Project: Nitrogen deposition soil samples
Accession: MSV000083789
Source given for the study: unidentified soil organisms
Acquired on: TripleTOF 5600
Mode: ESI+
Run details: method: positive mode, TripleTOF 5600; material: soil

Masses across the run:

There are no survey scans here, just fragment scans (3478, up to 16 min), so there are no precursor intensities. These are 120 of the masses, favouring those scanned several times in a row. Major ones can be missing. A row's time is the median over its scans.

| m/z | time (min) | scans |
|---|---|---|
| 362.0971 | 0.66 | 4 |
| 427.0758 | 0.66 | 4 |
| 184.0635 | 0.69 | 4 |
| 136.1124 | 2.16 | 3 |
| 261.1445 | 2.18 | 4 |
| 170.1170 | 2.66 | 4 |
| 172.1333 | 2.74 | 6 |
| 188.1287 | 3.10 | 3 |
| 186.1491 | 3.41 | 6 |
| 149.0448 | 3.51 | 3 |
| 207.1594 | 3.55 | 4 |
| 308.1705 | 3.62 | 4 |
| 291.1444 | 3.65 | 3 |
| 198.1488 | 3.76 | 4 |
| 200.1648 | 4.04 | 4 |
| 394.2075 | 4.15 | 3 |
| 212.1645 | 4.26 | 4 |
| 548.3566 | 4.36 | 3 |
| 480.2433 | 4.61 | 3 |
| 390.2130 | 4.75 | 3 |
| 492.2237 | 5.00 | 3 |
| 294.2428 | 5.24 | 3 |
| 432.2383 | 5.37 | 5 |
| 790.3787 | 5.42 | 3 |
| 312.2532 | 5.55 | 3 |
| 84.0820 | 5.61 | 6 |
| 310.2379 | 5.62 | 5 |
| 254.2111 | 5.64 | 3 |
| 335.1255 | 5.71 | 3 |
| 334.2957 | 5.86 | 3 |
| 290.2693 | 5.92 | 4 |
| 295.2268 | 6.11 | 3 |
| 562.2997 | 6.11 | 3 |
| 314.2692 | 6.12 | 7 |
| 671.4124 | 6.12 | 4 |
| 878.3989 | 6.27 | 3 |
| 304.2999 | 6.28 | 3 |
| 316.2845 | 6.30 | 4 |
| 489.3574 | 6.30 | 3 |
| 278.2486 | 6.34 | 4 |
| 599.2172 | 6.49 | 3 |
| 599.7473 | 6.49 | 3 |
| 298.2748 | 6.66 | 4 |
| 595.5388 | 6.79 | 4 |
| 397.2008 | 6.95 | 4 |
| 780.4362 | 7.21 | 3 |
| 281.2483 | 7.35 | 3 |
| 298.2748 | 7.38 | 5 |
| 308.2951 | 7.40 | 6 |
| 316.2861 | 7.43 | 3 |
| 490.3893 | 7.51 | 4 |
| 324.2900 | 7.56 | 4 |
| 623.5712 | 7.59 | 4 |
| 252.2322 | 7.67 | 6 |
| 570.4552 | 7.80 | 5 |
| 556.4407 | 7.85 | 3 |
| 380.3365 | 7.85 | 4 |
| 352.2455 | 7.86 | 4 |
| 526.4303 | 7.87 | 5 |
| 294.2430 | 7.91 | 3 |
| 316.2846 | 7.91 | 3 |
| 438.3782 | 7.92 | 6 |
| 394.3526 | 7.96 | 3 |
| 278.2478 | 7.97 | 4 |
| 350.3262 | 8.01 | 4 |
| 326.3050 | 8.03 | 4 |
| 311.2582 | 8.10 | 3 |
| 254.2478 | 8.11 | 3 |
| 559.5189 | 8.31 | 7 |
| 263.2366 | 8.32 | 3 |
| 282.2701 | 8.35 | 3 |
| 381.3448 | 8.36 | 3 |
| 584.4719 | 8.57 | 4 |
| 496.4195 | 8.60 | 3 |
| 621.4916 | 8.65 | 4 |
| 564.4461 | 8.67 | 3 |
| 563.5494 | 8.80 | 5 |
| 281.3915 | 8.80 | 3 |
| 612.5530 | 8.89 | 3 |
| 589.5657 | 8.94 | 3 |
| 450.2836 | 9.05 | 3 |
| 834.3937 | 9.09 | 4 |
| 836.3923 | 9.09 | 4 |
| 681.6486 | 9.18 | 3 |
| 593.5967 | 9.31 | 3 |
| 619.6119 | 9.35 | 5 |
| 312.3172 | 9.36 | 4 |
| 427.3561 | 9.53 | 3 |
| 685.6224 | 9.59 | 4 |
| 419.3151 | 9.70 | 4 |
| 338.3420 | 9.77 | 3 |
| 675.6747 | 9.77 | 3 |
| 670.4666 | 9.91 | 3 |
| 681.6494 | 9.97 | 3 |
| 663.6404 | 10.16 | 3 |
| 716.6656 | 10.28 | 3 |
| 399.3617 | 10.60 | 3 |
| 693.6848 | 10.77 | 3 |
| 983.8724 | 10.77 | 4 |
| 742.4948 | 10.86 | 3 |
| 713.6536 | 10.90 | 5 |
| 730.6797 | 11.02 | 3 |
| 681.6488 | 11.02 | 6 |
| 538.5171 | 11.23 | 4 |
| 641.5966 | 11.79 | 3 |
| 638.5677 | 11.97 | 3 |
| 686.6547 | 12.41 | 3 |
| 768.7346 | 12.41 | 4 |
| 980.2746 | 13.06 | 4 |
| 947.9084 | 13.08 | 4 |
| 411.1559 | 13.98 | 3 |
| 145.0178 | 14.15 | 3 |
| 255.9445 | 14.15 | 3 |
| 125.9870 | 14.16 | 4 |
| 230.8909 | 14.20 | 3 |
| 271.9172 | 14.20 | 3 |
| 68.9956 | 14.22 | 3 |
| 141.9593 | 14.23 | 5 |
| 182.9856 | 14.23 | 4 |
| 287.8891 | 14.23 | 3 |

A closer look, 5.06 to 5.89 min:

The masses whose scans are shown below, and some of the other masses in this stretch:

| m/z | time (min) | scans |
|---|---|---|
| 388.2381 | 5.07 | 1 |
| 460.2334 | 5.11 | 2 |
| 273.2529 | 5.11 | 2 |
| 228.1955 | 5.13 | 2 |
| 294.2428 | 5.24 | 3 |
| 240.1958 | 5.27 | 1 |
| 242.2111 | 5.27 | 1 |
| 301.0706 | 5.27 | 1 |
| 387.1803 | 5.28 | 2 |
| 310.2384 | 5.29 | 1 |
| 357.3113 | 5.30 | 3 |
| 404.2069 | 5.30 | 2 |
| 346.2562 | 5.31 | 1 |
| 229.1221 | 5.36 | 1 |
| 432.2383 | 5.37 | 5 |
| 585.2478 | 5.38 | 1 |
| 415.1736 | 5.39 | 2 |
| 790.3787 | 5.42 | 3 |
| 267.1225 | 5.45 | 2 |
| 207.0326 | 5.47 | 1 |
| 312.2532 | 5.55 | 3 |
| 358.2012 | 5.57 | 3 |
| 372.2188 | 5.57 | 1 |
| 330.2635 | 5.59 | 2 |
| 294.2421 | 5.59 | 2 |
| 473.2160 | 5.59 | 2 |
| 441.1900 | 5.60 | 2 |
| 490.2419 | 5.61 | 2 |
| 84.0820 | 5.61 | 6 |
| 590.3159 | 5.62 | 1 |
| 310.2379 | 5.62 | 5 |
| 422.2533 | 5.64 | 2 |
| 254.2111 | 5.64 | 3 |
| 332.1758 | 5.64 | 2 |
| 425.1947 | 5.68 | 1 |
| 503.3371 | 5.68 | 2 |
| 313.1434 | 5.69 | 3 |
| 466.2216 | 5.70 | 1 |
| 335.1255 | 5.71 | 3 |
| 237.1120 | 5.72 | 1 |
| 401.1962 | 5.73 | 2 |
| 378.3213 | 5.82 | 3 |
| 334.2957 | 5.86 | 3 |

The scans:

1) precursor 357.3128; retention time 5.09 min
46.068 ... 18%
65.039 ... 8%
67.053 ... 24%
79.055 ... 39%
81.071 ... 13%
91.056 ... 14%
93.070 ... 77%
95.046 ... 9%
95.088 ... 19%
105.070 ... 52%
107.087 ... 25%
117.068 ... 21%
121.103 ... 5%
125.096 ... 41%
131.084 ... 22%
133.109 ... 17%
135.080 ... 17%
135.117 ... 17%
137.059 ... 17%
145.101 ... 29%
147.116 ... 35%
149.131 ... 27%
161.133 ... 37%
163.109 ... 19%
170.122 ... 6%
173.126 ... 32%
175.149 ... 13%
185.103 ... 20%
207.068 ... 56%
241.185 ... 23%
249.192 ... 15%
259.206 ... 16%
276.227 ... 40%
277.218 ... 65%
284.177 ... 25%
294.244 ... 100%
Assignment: Low-mass fragments fit 135.117 C10H15+, 121.103 C9H13+, 107.087 C8H11+, 81.071 C6H9+, 79.055 C6H7+, 65.039 C5H5+. Ranked ion formulas (unconfirmed): C20H41N2O3+, score 0.19.

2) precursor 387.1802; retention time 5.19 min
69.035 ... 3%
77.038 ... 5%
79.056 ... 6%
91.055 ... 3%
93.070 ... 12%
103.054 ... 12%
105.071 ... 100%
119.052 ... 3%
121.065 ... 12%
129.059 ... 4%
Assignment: C22H27O6+; most likely C22H26O6 as [M+H]+. No structure assigned. Confidence 0.91.
Peak formulas, by exact mass:
m/z 77.038 C6H5+
m/z 93.070 C7H9+
m/z 103.054 C8H7+
m/z 105.071 C8H9+
m/z 121.065 C8H9O+
Candidates for C22H26O6 [M+H]+, with the chance of each:
Cc1ccc(C2OC3COC(c4ccc(C)cc4)OC3C(C(O)CO)O2)cc1 (51%)
Cc1ccc(C2OCC(C3OC(c4ccc(C)cc4)OC3C(O)CO)O2)cc1 (5%)
Cc1ccc(C2OCC(C(O)C(O)C3COC(c4ccc(C)cc4)O3)O2)cc1 (4%)
none of these (40%)

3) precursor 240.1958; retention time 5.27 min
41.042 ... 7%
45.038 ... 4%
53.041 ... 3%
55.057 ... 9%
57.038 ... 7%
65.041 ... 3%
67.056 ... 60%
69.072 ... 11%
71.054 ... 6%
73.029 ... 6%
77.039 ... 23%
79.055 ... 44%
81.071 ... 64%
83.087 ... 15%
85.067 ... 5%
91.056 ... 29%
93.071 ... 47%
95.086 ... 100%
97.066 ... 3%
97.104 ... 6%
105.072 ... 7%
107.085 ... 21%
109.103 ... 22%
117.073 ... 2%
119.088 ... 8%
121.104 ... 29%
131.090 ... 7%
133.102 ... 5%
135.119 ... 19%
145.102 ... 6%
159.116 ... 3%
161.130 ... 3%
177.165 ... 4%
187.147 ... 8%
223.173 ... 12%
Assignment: Ion formula C14H26NO2+; adduct and structure open. Confidence 0.99.
Peak formulas, by exact mass:
m/z 67.056 C5H7+
m/z 73.029 C3H5O2+
m/z 77.039 C6H5+
m/z 79.055 C6H7+
m/z 81.071 C6H9+
m/z 83.087 C6H11+
m/z 85.067 C5H9O+
m/z 91.056 C7H7+
m/z 93.071 C7H9+
m/z 95.086 C7H11+
m/z 107.085 C8H11+
m/z 145.102 C11H13+
m/z 177.165 C13H21+ loss of CH5NO2
m/z 187.147 C14H19+ loss of 2 H2O + NH3

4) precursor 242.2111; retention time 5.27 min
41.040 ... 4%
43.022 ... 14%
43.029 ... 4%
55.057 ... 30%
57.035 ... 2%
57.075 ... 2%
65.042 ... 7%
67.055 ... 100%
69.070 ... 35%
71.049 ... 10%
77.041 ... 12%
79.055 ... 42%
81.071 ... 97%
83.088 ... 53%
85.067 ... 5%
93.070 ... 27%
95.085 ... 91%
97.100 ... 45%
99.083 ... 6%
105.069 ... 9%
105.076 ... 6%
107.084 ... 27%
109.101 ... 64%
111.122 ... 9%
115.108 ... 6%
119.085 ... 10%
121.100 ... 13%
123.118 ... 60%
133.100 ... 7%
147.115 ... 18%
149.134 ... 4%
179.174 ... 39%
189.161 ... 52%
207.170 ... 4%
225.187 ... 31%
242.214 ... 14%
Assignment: Ion formula C14H28NO2+; adduct and structure open. Confidence 0.97.
Peak formulas, by exact mass:
m/z 67.055 C5H7+
m/z 69.070 C5H9+
m/z 71.049 C4H7O+
m/z 79.055 C6H7+
m/z 81.071 C6H9+
m/z 93.070 C7H9+
m/z 95.085 C7H11+
m/z 97.100 C7H13+
m/z 105.069 C8H9+
m/z 109.101 C8H13+
m/z 119.085 C9H11+
m/z 121.100 C9H13+
m/z 123.118 C9H15+
m/z 133.100 C10H13+
m/z 225.187 C14H25O2+ loss of NH3
m/z 242.214 C14H28NO2+ (precursor)

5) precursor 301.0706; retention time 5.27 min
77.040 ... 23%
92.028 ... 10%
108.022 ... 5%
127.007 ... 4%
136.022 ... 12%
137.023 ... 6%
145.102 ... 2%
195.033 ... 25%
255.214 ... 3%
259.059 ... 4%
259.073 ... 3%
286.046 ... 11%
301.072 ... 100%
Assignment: Ion formula C16H13O6+; adduct and structure open.

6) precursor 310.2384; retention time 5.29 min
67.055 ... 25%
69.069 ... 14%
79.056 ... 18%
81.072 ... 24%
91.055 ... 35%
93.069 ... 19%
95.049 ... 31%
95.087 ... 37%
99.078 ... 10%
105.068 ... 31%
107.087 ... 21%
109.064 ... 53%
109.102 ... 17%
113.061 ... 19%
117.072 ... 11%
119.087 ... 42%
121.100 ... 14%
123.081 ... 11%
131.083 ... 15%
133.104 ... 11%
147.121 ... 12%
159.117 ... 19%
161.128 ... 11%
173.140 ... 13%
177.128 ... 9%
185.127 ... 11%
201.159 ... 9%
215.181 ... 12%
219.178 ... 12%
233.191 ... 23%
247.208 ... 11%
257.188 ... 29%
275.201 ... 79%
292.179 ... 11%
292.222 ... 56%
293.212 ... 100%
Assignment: Ion formula C18H32NO3+; adduct and structure open. Confidence 0.97.
Peak formulas, by exact mass:
m/z 67.055 C5H7+
m/z 69.069 C5H9+
m/z 79.056 C6H7+
m/z 91.055 C7H7+
m/z 93.069 C7H9+
m/z 95.049 C6H7O+
m/z 95.087 C7H11+
m/z 107.087 C8H11+
m/z 109.064 C7H9O+
m/z 109.102 C8H13+
m/z 113.061 C6H9O2+
m/z 119.087 C9H11+
m/z 121.100 C9H13+
m/z 123.081 C8H11O+
m/z 159.117 C12H15+
m/z 177.128 C12H17O+
m/z 215.181 C16H23+
m/z 233.191 C16H25O+ loss of C2H7NO2
m/z 247.208 C17H27O+ loss of CH5NO2
m/z 257.188 C18H25O+ loss of 2 H2O + NH3
m/z 275.201 C18H27O2+ loss of H2O + NH3
m/z 293.212 C18H29O3+ loss of NH3

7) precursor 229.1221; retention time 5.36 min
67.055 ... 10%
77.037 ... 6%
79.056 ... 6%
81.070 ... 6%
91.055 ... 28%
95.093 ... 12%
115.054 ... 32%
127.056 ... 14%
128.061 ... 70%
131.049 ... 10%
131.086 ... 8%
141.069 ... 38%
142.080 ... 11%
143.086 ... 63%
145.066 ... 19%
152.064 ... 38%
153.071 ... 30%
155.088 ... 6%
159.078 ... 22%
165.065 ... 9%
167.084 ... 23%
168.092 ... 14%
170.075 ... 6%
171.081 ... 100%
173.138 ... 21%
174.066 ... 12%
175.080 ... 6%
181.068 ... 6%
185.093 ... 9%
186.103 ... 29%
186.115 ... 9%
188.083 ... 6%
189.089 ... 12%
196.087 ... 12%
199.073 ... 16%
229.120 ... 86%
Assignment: Ranked ion formulas (unconfirmed): C15H17O2+, score 0.86. If C15H17O2+: fragment formulas: 189.089 C12H13O2+, 171.081 C12H11O+, 167.084 C13H11+, 153.071 C12H9+, 145.066 C10H9O+, 143.086 C11H11+, 141.069 C11H9+, 131.086 C10H11+, 131.049 C9H7O+, 127.056 C10H7+, 115.054 C9H7+, 91.055 C7H7+, 81.070 C6H9+, 77.037 C6H5+, 67.055 C5H7+.

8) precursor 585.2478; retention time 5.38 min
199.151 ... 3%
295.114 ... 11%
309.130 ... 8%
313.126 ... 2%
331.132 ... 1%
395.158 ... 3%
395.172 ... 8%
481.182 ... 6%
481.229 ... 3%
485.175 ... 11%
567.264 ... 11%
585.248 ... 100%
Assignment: Ion formula probably C26H42NaO13+. Another ion of the same compound would help confirm this. Confidence 0.69.
Peak formulas, by exact mass:
m/z 395.158 C16H27O11+
m/z 585.248 C26H42NaO13+ (precursor)

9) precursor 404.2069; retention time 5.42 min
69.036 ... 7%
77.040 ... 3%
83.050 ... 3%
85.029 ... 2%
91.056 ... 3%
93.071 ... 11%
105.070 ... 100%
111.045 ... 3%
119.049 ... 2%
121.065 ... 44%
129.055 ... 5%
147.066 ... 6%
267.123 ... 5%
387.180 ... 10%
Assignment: This mass peaks at the same time as that of scan 2, and together they fit one molecule, C22H26O6, as [M+H]+ there and [M+NH4]+ here. So this ion is probably C22H30NO6+.
Peak formulas, by exact mass:
m/z 93.071 C7H9+
m/z 105.070 C8H9+
m/z 121.065 C8H9O+
m/z 129.055 C6H9O3+
m/z 147.066 C6H11O4+
m/z 267.123 C14H19O5+
m/z 387.180 C22H27O6+ loss of NH3

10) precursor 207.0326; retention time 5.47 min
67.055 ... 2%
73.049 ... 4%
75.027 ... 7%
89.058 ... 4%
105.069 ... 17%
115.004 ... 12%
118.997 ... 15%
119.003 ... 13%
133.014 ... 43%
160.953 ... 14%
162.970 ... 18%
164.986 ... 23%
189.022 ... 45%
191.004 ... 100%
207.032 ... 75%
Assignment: Neutral losses: H2O to 189.022, C3H6 to 164.986.

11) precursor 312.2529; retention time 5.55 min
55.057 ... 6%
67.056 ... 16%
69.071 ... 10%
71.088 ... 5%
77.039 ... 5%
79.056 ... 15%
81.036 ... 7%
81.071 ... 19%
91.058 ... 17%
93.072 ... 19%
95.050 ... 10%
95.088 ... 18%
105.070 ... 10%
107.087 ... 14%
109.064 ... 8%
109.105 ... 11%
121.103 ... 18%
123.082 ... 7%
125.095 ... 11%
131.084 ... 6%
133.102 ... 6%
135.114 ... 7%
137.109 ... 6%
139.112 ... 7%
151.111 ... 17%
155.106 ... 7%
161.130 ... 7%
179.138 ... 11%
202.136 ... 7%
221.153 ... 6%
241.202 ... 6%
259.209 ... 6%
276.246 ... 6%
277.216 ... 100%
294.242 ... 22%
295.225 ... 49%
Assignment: Ion formula C18H34NO3+; adduct and structure open. Confidence 1.00.
Peak formulas, by exact mass:
m/z 67.056 C5H7+
m/z 69.071 C5H9+
m/z 77.039 C6H5+
m/z 79.056 C6H7+
m/z 81.071 C6H9+
m/z 95.050 C6H7O+
m/z 105.070 C8H9+
m/z 107.087 C8H11+
m/z 109.064 C7H9O+
m/z 121.103 C9H13+
m/z 123.082 C8H11O+
m/z 125.095 C8H13O+
m/z 131.084 C10H11+
m/z 133.102 C10H13+
m/z 139.112 C9H15O+
m/z 151.111 C10H15O+
m/z 155.106 C9H15O2+
m/z 277.216 C18H29O2+ loss of H2O + NH3
m/z 294.242 C18H32NO2+ loss of H2O
m/z 295.225 C18H31O3+ loss of NH3

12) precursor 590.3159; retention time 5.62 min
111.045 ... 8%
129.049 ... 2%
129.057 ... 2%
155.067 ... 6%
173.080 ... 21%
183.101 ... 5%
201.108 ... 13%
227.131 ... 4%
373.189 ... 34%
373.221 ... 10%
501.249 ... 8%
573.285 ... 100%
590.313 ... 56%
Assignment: C28H48NO12+; most likely C28H44O12 as [M+NH4]+. No structure assigned. Confidence 0.94.
Peak formulas, by exact mass:
m/z 111.045 C6H7O2+
m/z 173.080 C8H13O4+
m/z 183.101 C10H15O3+
m/z 373.189 C18H29O8+
m/z 373.221 C19H33O7+
m/z 501.249 C28H37O8+
m/z 573.285 C28H45O12+ loss of NH3
m/z 590.313 C28H48NO12+ (precursor)
Candidates for C28H44O12 [M+NH4]+, with the chance of each:
O=C1CCCCC(=O)OCCCCOC(=O)CCC(=O)OCCCCOC(=O)CCCCC(=O)OCCCCO1 (in silico) (11%)
none of these (89%)

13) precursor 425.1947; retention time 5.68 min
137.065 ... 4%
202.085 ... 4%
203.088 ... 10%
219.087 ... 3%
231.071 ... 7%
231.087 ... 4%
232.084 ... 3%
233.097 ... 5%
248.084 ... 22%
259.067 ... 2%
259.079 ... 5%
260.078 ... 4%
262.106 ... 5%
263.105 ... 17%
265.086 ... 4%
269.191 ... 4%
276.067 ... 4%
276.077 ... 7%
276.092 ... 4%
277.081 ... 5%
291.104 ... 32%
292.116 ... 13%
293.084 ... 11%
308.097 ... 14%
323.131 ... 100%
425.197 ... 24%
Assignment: Ion formula C25H29O6+; adduct and structure open. Confidence 0.97.
Peak formulas, by exact mass:
m/z 231.087 C10H15O6+
m/z 233.097 C17H13O+
m/z 263.105 C18H15O2+
m/z 291.104 C19H15O3+
m/z 293.084 C18H13O4+
m/z 323.131 C20H19O4+
m/z 425.197 C25H29O6+ (precursor)

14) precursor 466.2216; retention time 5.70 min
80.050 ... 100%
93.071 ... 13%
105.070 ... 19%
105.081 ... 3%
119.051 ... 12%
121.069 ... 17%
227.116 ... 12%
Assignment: Ion formula C27H32NO6+; adduct and structure open. Another ion of the same compound would help confirm this. Confidence 0.93.
Peak formulas, by exact mass:
m/z 80.050 C5H6N+
m/z 93.071 C7H9+
m/z 105.070 C8H9+

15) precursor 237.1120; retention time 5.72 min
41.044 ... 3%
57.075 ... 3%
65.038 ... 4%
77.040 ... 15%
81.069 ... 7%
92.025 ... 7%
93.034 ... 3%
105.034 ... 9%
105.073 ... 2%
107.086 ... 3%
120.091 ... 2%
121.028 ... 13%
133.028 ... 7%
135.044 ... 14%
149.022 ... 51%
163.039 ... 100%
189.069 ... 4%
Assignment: C13H17O4+; most likely C13H16O4 as [M+H]+. No structure assigned. Confidence 0.99. Likely class: Benzene and substituted derivatives.
Peak formulas, by exact mass:
m/z 77.040 C6H5+
m/z 81.069 C6H9+
m/z 105.034 C7H5O+
m/z 121.028 C7H5O2+
m/z 133.028 C8H5O2+
m/z 135.044 C8H7O2+
m/z 149.022 C8H5O3+ loss of C5H12O
m/z 163.039 C9H7O3+ loss of C4H10O
Candidates for C13H16O4 [M+H]+, with the chance of each:
Butyl methyl phthalate, CCCCOC(=O)c1ccccc1C(=O)OC (34%)
none of these (66%)

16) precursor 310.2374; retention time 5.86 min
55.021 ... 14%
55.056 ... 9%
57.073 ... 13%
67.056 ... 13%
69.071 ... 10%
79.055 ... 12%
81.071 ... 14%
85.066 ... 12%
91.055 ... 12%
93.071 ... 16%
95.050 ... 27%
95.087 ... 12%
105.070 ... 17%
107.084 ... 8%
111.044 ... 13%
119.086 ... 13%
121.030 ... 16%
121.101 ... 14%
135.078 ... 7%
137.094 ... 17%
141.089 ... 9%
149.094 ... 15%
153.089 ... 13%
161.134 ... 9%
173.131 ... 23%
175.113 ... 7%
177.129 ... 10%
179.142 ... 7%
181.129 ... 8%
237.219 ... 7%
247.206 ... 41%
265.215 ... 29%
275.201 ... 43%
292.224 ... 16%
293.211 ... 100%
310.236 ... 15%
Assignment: Ion formula C18H32NO3+; adduct and structure open. Confidence 0.99.
Peak formulas, by exact mass:
m/z 69.071 C5H9+
m/z 79.055 C6H7+
m/z 81.071 C6H9+
m/z 85.066 C5H9O+
m/z 91.055 C7H7+
m/z 93.071 C7H9+
m/z 95.050 C6H7O+
m/z 95.087 C7H11+
m/z 105.070 C8H9+
m/z 107.084 C8H11+
m/z 111.044 C6H7O2+
m/z 119.086 C9H11+
m/z 121.030 C7H5O2+
m/z 121.101 C9H13+
m/z 161.134 C12H17+
m/z 177.129 C12H17O+
m/z 179.142 C12H19O+
m/z 237.219 C16H29O+ loss of C2H3NO2
m/z 247.206 C17H27O+ loss of CH5NO2
m/z 265.215 C17H29O2+ loss of CH3NO
m/z 275.201 C18H27O2+ loss of H2O + NH3
m/z 292.224 C18H30NO2+ loss of H2O
m/z 293.211 C18H29O3+ loss of NH3
m/z 310.236 C18H32NO3+ (precursor)

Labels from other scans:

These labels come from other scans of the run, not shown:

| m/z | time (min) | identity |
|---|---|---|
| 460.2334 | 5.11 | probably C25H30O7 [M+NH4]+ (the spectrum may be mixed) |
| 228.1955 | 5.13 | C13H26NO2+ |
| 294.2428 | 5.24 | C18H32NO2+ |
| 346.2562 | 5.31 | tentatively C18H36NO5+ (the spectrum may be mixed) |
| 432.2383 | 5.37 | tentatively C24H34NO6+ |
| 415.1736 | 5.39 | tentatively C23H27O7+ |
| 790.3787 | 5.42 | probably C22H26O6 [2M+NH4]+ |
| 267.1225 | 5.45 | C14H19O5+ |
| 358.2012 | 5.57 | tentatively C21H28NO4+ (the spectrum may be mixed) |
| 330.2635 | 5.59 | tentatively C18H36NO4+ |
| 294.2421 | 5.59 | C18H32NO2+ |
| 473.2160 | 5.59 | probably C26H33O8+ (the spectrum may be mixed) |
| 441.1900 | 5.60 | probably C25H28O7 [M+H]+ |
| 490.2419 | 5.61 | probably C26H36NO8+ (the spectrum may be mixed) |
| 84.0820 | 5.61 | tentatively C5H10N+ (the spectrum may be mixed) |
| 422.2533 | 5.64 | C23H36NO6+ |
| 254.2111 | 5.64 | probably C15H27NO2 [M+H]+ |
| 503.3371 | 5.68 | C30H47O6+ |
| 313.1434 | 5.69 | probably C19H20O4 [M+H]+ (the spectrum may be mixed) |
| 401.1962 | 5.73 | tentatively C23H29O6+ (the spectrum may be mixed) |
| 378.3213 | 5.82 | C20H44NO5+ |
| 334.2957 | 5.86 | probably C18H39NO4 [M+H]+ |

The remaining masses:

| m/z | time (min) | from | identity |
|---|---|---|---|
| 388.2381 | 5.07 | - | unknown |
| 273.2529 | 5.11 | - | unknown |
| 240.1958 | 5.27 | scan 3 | C14H26NO2+ |
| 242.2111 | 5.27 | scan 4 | C14H28NO2+ |
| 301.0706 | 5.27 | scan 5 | probably C16H13O6+ |
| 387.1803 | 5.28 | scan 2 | probably C22H26O6 [M+H]+ |
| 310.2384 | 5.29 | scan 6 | C18H32NO3+ |
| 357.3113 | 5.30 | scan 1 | unknown |
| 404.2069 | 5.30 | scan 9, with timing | probably [M+NH4]+ of the molecule that gives 387.1803 (C22H26O6) |
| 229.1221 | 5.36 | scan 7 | unknown |
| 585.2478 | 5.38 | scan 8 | tentatively C26H42NaO13+ |
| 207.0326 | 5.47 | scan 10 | unknown |
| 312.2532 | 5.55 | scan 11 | C18H34NO3+ |
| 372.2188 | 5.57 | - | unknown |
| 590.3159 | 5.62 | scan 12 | probably C28H44O12 [M+NH4]+ |
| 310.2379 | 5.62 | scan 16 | C18H32NO3+ |
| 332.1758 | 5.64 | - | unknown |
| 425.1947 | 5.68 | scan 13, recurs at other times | C25H29O6+ (perhaps background, or a peak's tail) |
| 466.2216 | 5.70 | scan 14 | probably C27H32NO6+ |
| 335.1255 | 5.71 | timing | probably [M+Na]+ of the molecule that gives 313.1434 (C19H20O4) |
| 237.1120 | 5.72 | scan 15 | probably C13H16O4 [M+H]+ |

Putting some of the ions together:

- At 5.28 min, 2 masses probably come from one molecule, C22H26O6: 387.1803 [M+H]+ and 404.2069 [M+NH4]+.
- At 5.69 min, 2 masses probably come from one molecule, C19H20O4: 313.1434 [M+H]+ and 335.1255 [M+Na]+.